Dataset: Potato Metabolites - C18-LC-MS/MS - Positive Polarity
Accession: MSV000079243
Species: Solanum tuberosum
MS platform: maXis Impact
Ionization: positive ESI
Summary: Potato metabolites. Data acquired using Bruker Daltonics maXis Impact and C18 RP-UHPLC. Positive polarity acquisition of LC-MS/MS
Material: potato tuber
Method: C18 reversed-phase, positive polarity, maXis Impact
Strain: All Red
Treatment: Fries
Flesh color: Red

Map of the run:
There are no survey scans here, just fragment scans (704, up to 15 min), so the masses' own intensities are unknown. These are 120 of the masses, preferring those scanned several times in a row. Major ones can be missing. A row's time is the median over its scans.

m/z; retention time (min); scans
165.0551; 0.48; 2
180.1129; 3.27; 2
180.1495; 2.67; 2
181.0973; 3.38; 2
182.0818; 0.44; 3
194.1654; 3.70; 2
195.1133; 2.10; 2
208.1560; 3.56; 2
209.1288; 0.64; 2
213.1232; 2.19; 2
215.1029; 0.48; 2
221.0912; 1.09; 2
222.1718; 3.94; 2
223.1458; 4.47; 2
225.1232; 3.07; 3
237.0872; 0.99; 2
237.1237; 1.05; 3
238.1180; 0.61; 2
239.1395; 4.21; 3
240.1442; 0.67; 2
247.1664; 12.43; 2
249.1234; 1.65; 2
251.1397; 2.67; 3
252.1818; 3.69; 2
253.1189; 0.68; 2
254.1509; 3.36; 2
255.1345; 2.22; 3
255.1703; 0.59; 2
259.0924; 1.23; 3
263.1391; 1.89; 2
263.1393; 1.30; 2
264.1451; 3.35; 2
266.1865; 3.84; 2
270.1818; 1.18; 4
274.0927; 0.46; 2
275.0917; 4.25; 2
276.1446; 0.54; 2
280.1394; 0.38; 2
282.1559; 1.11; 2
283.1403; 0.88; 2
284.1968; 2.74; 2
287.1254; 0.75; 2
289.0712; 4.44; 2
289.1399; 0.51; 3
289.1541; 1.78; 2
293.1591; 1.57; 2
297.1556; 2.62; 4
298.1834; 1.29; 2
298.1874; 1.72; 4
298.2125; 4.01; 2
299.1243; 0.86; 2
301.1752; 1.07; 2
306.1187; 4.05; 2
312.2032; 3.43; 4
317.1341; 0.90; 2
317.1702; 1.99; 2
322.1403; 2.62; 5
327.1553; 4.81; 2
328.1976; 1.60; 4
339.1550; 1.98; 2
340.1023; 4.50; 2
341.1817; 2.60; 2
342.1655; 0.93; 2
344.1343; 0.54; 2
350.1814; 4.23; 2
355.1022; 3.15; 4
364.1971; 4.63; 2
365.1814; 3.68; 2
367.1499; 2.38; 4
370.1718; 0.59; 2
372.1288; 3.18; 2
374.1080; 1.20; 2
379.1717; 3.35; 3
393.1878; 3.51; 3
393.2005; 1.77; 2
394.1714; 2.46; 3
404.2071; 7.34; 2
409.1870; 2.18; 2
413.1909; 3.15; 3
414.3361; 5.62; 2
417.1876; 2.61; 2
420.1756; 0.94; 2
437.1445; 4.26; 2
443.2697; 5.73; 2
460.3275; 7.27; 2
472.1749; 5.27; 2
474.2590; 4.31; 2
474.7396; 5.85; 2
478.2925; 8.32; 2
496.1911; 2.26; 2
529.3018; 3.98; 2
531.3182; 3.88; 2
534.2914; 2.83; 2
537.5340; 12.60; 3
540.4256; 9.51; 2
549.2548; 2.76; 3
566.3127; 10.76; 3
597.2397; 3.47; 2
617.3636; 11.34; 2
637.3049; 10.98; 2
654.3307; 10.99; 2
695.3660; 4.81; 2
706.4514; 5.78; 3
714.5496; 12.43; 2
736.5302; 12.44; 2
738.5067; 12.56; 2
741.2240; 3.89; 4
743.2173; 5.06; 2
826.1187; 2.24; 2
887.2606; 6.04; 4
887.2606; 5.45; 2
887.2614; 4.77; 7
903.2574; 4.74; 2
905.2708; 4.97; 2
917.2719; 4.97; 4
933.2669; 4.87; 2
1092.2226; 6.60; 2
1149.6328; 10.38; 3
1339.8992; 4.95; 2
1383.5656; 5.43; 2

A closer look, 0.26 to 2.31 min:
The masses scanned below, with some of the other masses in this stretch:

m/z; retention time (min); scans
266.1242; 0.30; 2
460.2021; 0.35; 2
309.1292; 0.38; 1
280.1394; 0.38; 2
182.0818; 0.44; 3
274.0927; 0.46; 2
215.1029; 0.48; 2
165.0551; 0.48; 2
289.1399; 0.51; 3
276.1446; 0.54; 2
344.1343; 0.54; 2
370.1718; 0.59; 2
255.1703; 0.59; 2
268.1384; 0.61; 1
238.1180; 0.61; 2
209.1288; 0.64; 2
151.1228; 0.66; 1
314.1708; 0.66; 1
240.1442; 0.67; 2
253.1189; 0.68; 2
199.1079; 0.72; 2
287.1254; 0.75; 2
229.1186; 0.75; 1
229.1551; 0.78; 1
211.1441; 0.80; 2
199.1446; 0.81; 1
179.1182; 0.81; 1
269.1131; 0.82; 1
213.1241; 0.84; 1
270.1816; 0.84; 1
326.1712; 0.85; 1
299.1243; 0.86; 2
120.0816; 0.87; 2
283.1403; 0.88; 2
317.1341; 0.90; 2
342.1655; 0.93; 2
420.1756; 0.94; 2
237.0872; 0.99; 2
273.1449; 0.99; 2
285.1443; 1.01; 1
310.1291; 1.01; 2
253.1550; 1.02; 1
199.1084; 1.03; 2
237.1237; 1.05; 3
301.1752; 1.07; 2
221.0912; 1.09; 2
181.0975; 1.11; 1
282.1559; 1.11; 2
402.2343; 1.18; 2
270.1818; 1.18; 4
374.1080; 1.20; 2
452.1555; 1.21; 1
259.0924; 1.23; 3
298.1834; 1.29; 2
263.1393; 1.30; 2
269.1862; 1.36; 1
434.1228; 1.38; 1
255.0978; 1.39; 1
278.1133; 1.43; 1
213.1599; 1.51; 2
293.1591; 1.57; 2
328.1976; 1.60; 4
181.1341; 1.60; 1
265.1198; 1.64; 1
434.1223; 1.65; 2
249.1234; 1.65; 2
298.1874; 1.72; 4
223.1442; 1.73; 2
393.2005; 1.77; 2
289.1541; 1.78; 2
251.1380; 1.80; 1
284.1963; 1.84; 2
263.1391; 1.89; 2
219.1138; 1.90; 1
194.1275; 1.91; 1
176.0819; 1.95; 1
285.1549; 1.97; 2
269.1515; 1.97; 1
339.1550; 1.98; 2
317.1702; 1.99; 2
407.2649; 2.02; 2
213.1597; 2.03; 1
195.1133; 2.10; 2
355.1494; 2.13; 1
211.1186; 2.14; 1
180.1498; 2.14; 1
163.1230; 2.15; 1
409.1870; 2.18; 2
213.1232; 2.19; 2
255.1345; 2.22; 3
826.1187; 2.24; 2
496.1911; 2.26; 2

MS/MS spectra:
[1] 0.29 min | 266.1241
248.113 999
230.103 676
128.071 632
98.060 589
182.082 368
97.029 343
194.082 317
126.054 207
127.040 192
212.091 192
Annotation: Ion C10H20NO7+, likely [M+H]+ of C10H19NO7; structure open. Estimated probability 0.93. Class: Carboxylic acids and derivatives.
Candidates for C10H19NO7 [M+H]+, with the chance of each: 1-[(3-carboxypropyl)amino]-1-deoxy-fructofuranose, O=C(O)CCCNCC1(O)OC(CO)C(O)C1O 0.30; O=C(O)CCCNCC1(O)OCC(O)C(O)C1O 0.09; O=C(O)CCCNC1C(O)OC(CO)C(O)C1O 0.06; O=C(O)CCCNCC(=O)C(O)C(O)C(O)CO 0.04; O=C(O)CCCNCC1OC(O)(CO)C(O)C1O 0.03; something else 0.48

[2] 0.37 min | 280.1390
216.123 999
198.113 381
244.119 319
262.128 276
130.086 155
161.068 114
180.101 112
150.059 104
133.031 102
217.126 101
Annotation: Ion C11H22NO7+, likely [M+H]+ of C11H21NO7; structure open. Estimated probability 0.96.
Candidates for C11H21NO7 [M+H]+, with the chance of each: CC(C)C(NCC(=O)C(O)C(O)C(O)CO)C(=O)O 0.22; N-(1-Deoxy-1-fructosyl)valine, CC(C)C(NCC1(O)OC(CO)C(O)C1O)C(=O)O 0.20; N-(1-deoxy-fructopyranos-1-yl)-valine betaine, CC(C)C(NCC1(O)OCC(O)C(O)C1O)C(=O)O 0.19; CC(C)C(NC(C=O)C(O)C(O)C(O)CO)C(=O)O 0.08; something else 0.31

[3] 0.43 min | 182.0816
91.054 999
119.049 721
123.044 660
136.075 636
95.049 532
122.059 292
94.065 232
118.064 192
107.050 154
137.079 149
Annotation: Fragments: 119.049 C8H7O+, 91.054 C7H7+. Formula C9H11NO3, ion [M+H]+. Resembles Tyrosine (NC(Cc1ccc(O)cc1)C(=O)O) but not peak for peak; possibly an isomer.

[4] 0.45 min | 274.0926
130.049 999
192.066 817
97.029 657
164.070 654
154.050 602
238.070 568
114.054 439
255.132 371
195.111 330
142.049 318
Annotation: Composition C11H16NO7+; not identified further. Estimated probability 0.99.
Candidates for C11H17NO8 [M+H-H2O]+, with the chance of each: O=C(O)C1CCC(=O)N1CC1(O)OCC(O)C(O)C1O 0.08; N-Fructosyl pyroglutamate, O=C(O)C1CCC(=O)N1CC1(O)OC(CO)C(O)C1O 0.07; something else 0.85

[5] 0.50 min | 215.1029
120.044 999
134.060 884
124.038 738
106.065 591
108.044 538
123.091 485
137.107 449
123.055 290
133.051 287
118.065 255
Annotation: Ion C9H15N2O4+, likely [M+H]+ of C9H14N2O4; structure open. Estimated probability 0.97.

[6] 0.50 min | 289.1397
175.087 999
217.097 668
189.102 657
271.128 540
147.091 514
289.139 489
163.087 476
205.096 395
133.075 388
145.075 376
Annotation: Peaks explained: 271.128 C12H19N2O5+, 217.097 C12H13N2O2+, 189.102 C11H13N2O+, 175.087 C10H11N2O+. Ion C12H21N2O6+, likely [M+H]+ of C12H20N2O6; structure open. Estimated probability 1.00. Class: Diazines.
Candidates for C12H20N2O6 [M+H]+, with the chance of each: 4-[6-(2,3,4-trihydroxybutyl)pyrazin-2-yl]butane-1,2,3-triol, OCC(O)C(O)Cc1cncc(CC(O)C(O)CO)n1 0.09; 4-[5-(2,3,4-trihydroxybutyl)pyrazin-2-yl]butane-1,2,3-triol, OCC(O)C(O)Cc1cnc(CC(O)C(O)CO)cn1 (in silico) 0.06; something else 0.85

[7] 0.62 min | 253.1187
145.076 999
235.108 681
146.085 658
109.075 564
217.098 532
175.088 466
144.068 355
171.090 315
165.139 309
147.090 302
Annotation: Assigned ions: 235.108 C12H15N2O3+, 145.076 C9H9N2+, 109.075 C6H9N2+. Ion formula probably C12H17N2O4+. Estimated probability 0.79.

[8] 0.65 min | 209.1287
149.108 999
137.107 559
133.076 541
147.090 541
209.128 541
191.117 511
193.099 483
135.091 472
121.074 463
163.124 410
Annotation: Composition C11H17N2O2+; not identified further.

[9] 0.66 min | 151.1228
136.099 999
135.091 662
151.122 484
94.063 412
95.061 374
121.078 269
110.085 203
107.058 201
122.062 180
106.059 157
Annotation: Assigned ions: 135.091 C8H11N2+, 95.061 C5H7N2+. Ion C9H15N2+, likely [M+H]+ of C9H14N2; structure open. Estimated probability 0.92.
Candidates for C9H14N2 [M+H]+, with the chance of each: Diethylmethyl pyrazine, CCc1ncc(C)nc1CC 0.34; 2,5-diethyl-3-methylpyrazine, CCc1cnc(CC)c(C)n1 0.19; 3,5-diethyl-2-methylpyrazine, CCc1cnc(C)c(CC)n1 0.07; something else 0.40

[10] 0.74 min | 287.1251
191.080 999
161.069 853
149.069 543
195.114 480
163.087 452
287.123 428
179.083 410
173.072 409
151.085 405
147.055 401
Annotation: Composition C12H19N2O6+; not identified further. Estimated probability 1.00. Class: Diazines.

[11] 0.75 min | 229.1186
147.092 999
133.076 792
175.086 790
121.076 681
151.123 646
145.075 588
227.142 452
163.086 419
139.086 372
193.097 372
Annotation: Ion C10H17N2O4+, likely [M+H]+ of C10H16N2O4; structure open. Estimated probability 0.96. Class: Diazines.

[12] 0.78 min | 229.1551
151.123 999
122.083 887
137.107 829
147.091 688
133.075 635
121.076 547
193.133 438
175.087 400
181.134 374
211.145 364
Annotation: Peaks explained: 193.133 C11H17N2O+, 151.123 C9H15N2+, 147.091 C9H11N2+, 137.107 C8H13N2+, 133.075 C8H9N2+, 121.076 C7H9N2+. Ion C11H21N2O3+, likely [M+H]+ of C11H20N2O3; structure open. Estimated probability 0.93.

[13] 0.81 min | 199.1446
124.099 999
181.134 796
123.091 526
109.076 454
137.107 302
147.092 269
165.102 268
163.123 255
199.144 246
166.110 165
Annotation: Composition C10H19N2O2+; not identified further. Estimated probability 0.99.

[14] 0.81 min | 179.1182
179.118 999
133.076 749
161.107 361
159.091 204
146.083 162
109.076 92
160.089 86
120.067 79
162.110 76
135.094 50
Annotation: Composition C10H15N2O+; not identified further. Estimated probability 0.99.

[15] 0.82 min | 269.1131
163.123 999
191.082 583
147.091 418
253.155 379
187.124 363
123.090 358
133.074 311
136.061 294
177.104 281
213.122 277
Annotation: Ion C12H17N2O5+, likely [M+H]+ of C12H16N2O5; structure open. Estimated probability 0.83.

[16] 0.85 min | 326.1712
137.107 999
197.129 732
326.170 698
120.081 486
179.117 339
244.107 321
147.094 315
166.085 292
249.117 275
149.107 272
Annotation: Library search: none. Candidate ion formulas, none certain: C15H24N3O5+, score 0.19. Neutral losses: C5H7NO3 to 197.129. Fragments with one fitting formula: 137.107 C8H13N2+, 120.081 C8H10N+.

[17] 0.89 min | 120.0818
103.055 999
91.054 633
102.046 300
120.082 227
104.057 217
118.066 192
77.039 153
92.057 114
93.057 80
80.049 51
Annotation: Composition C8H10N+; not identified further. Estimated probability 1.00.

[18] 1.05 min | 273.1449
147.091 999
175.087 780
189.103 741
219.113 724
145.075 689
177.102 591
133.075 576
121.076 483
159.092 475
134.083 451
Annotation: Ion C12H21N2O5+, likely [M+H]+ of C12H20N2O5; structure open. Estimated probability 0.97. Class: Diazines.
Candidates for C12H20N2O5 [M+H]+, with the chance of each: 4-[5-(3,4-dihydroxybutyl)pyrazin-2-yl]butane-1,2,3-triol, OCC(O)CCc1cnc(CC(O)C(O)CO)cn1 0.18; something else 0.82

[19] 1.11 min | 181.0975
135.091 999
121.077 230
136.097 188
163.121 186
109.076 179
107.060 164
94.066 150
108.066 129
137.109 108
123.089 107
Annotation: Composition C9H13N2O2+; not identified further. Estimated probability 0.96.

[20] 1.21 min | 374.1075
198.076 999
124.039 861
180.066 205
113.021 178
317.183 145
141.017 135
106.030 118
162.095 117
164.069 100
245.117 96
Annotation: Composition C15H20NO10+; not identified further. Estimated probability 0.90.

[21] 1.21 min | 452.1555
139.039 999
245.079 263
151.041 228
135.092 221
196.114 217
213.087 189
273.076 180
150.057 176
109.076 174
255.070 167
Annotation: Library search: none. No confident formula. Fragments with one fitting formula: 109.076 C6H9N2+.

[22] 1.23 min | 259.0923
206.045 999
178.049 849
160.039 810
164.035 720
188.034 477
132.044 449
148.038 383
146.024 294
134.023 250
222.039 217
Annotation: Fragments: 206.045 C10H8NO4+, 178.049 C9H8NO3+. Composition C10H15N2O6+; not identified further. Estimated probability 0.99.

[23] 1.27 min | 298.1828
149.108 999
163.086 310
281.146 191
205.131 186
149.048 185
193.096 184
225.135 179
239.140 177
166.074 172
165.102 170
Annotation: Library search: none. No confident formula.

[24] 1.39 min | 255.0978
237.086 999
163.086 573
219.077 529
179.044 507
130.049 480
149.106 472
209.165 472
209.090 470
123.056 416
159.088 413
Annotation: Ion formula probably C11H15N2O5+. Estimated probability 0.83.

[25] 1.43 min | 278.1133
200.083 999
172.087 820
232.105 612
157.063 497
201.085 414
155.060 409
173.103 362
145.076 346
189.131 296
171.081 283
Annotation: Assigned product ions: 172.087 C10H10N3+, 171.081 C12H11O+, 155.060 C10H7N2+, 145.076 C9H9N2+. Ion formula probably C13H16N3O4+.

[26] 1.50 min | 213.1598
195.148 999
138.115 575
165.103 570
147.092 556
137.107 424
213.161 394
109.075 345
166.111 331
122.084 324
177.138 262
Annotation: Composition C11H21N2O2+; not identified further. Estimated probability 0.99. Class: Azoles.

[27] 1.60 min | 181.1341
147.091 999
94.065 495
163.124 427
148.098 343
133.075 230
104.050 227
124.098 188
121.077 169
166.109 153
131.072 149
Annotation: Ion C10H17N2O+, likely [M+H]+ of C10H16N2O; structure open. Estimated probability 0.94.

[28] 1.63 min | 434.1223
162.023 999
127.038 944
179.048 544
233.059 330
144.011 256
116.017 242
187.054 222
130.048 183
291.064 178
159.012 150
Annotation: Ion C16H24N3O9S+, likely [M+H]+ of C16H23N3O9S; structure open. Estimated probability 0.92. Class: Carboxylic acids and derivatives.

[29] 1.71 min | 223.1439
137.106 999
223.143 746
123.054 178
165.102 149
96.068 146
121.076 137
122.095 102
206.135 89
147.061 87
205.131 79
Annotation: Composition C12H19N2O2+; not identified further. Estimated probability 0.92.

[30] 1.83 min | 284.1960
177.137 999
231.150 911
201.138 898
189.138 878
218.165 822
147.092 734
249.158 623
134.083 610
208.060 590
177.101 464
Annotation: Ion C14H26N3O3+, likely [M+H]+ of C14H25N3O3; structure open. Estimated probability 0.91. Class: Diazines.

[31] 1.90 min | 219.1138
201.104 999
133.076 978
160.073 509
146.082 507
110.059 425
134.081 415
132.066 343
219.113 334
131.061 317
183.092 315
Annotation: Ion formula probably C12H15N2O2+. Some main peaks are unassigned, so the spectrum may be mixed.

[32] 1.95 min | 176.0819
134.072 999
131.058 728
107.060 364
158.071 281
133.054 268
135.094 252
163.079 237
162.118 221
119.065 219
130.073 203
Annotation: Ion C9H10N3O+, likely [M+H]+ of C9H9N3O; structure open. Some main peaks are unassigned, so the spectrum may be mixed.

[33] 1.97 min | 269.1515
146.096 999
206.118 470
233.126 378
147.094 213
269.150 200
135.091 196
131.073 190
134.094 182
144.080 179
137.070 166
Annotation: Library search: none. No confident formula. Fragments with one fitting formula: 146.096 C10H12N+.

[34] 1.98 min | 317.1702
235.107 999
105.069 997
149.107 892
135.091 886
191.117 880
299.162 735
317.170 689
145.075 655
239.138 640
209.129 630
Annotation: Fragments: 299.162 C14H23N2O5+, 235.107 C12H15N2O3+, 191.117 C11H15N2O+, 149.107 C9H13N2+, 135.091 C8H11N2+, 105.069 C8H9+. Ion C14H25N2O6+, likely [M+H]+ of C14H24N2O6; structure open. Estimated probability 0.93. Class: Diazines.
Candidates for C14H24N2O6 [M+H]+, with the chance of each: CC(c1cnc(C(C)C(O)C(O)CO)cn1)C(O)C(O)CO 0.17; something else 0.83

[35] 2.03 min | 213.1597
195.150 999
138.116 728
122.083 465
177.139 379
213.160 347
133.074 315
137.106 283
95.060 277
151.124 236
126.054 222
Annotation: Fragment formulas: 195.150 C11H19N2O+, 177.139 C11H17N2+, 151.124 C9H15N2+, 95.060 C5H7N2+. Composition C11H21N2O2+; not identified further. Estimated probability 1.00.

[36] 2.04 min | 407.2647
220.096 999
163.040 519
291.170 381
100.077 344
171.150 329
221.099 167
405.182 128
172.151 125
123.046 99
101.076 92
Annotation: Ion C21H35N4O4+, likely [M+H]+ of C21H34N4O4; structure open. Estimated probability 0.92.

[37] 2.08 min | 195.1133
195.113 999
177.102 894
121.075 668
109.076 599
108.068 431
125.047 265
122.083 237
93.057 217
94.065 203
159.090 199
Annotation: Fragments: 177.102 C10H13N2O+, 121.075 C7H9N2+, 109.076 C6H9N2+, 94.065 C6H8N+. Ion C10H15N2O2+, likely [M+H]+ of C10H14N2O2; structure open. Estimated probability 0.99.

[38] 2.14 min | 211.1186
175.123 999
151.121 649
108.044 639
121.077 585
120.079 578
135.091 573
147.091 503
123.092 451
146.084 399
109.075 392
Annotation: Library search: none. No confident formula. Fragments with one fitting formula: 147.091 C9H11N2+, 135.091 C8H11N2+, 123.092 C7H11N2+.

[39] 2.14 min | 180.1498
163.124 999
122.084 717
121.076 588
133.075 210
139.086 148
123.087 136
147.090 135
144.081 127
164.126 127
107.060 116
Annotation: Ion C10H18N3+, likely [M+H]+ of C10H17N3; structure open. Estimated probability 0.91.

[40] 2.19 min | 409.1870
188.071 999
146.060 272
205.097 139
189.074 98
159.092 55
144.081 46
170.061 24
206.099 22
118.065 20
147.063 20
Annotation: Composition C22H25N4O4+; not identified further. Estimated probability 0.99. Class: Indoles and derivatives.

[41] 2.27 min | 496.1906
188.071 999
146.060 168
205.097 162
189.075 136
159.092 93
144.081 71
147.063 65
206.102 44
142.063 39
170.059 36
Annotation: Composition C22H30N3O10+; not identified further. Estimated probability 0.91. Class: Carboxylic acids and derivatives.

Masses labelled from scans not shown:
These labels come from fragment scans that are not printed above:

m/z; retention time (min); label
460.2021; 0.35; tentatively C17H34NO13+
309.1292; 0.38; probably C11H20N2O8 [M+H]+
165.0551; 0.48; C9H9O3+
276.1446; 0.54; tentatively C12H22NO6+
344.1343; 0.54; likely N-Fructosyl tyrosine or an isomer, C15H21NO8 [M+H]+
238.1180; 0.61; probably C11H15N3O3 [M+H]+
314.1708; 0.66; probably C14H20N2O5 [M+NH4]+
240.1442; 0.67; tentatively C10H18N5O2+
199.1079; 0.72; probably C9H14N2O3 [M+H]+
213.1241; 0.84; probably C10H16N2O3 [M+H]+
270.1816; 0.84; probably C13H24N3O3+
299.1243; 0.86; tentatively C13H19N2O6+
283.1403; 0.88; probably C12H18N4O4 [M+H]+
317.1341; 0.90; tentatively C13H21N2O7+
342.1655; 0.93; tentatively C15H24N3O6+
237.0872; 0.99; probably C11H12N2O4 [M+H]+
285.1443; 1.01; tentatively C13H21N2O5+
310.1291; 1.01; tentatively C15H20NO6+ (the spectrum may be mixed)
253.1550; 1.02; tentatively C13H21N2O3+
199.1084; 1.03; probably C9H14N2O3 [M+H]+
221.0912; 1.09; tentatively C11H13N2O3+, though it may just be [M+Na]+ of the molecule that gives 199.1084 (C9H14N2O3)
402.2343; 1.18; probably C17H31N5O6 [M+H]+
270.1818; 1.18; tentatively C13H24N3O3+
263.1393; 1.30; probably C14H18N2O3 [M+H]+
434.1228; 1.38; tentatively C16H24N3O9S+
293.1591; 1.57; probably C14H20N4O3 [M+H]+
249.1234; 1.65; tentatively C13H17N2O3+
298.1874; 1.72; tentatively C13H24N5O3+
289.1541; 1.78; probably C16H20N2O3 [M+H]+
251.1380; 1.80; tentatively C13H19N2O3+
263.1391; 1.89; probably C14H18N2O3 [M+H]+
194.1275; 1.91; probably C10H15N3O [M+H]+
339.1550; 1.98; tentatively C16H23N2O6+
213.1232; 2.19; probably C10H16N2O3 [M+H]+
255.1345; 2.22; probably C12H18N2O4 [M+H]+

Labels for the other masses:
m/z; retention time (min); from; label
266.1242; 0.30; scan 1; probably C10H19NO7 [M+H]+
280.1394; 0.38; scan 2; probably C11H21NO7 [M+H]+
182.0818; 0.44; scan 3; tentatively Tyrosine or an isomer, C9H11NO3 [M+H]+
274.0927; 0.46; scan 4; C11H16NO7+
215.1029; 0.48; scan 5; probably C9H14N2O4 [M+H]+
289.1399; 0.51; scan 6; probably C12H20N2O6 [M+H]+
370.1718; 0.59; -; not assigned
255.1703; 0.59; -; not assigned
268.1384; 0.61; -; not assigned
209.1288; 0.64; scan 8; probably C11H17N2O2+
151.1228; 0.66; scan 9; probably C9H14N2 [M+H]+
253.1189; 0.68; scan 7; tentatively C12H17N2O4+
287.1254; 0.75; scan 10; C12H19N2O6+
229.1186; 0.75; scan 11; probably C10H16N2O4 [M+H]+
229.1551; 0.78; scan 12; probably C11H20N2O3 [M+H]+
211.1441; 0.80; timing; probably [M+H-H2O]+ of the molecule that gives 229.1551 (C11H20N2O3)
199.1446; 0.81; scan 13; C10H19N2O2+
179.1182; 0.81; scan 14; C10H15N2O+
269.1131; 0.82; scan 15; probably C12H16N2O5 [M+H]+
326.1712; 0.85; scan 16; not assigned
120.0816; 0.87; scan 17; C8H10N+
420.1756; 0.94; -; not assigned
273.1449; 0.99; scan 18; probably C12H20N2O5 [M+H]+
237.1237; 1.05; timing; probably [M+H-2H2O]+ of the molecule that gives 273.1449 (C12H20N2O5)
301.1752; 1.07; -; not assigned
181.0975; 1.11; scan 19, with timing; probably [M+H-H2O]+ of the molecule that gives 199.1084 (C9H14N2O3)
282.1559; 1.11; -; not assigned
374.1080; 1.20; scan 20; C15H20NO10+
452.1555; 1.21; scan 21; not assigned
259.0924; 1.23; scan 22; C10H15N2O6+
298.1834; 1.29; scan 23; not assigned
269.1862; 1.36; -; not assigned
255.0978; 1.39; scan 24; tentatively C11H15N2O5+
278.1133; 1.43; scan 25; tentatively C13H16N3O4+
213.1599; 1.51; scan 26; C11H21N2O2+
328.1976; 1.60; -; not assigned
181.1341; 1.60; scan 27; probably C10H16N2O [M+H]+
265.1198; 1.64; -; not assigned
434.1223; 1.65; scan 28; probably C16H23N3O9S [M+H]+
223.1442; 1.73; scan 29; C12H19N2O2+
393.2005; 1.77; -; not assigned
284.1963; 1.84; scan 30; probably C14H25N3O3 [M+H]+
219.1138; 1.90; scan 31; tentatively C12H15N2O2+ (the spectrum may be mixed)
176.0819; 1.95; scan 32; probably C9H9N3O [M+H]+ (the spectrum may be mixed)
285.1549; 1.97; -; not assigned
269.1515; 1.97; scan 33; not assigned
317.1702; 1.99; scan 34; probably C14H24N2O6 [M+H]+
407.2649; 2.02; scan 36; probably C21H34N4O4 [M+H]+
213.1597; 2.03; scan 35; C11H21N2O2+
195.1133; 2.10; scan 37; probably C10H14N2O2 [M+H]+
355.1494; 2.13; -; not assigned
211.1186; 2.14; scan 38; not assigned
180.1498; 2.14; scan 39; probably C10H17N3 [M+H]+
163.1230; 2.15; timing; probably [M+H-NH3]+ of the molecule that gives 180.1498 (C10H17N3)
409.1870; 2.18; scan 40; C22H25N4O4+
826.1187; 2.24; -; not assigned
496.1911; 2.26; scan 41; C22H30N3O10+

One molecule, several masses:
- At 0.78 min, 2 masses probably come from one molecule, C11H20N2O3: 229.1551 [M+H]+ and 211.1441 [M+H-H2O]+.
- At 0.99 min, 2 masses probably come from one molecule, C12H20N2O5: 273.1449 [M+H]+ and 237.1237 [M+H-2H2O]+.
- At 1.03 min, 2 masses probably come from one molecule, C9H14N2O3: 199.1084 [M+H]+ and 181.0975 [M+H-H2O]+.
- At 2.14 min, 2 masses probably come from one molecule, C10H17N3: 180.1498 [M+H]+ and 163.1230 [M+H-NH3]+.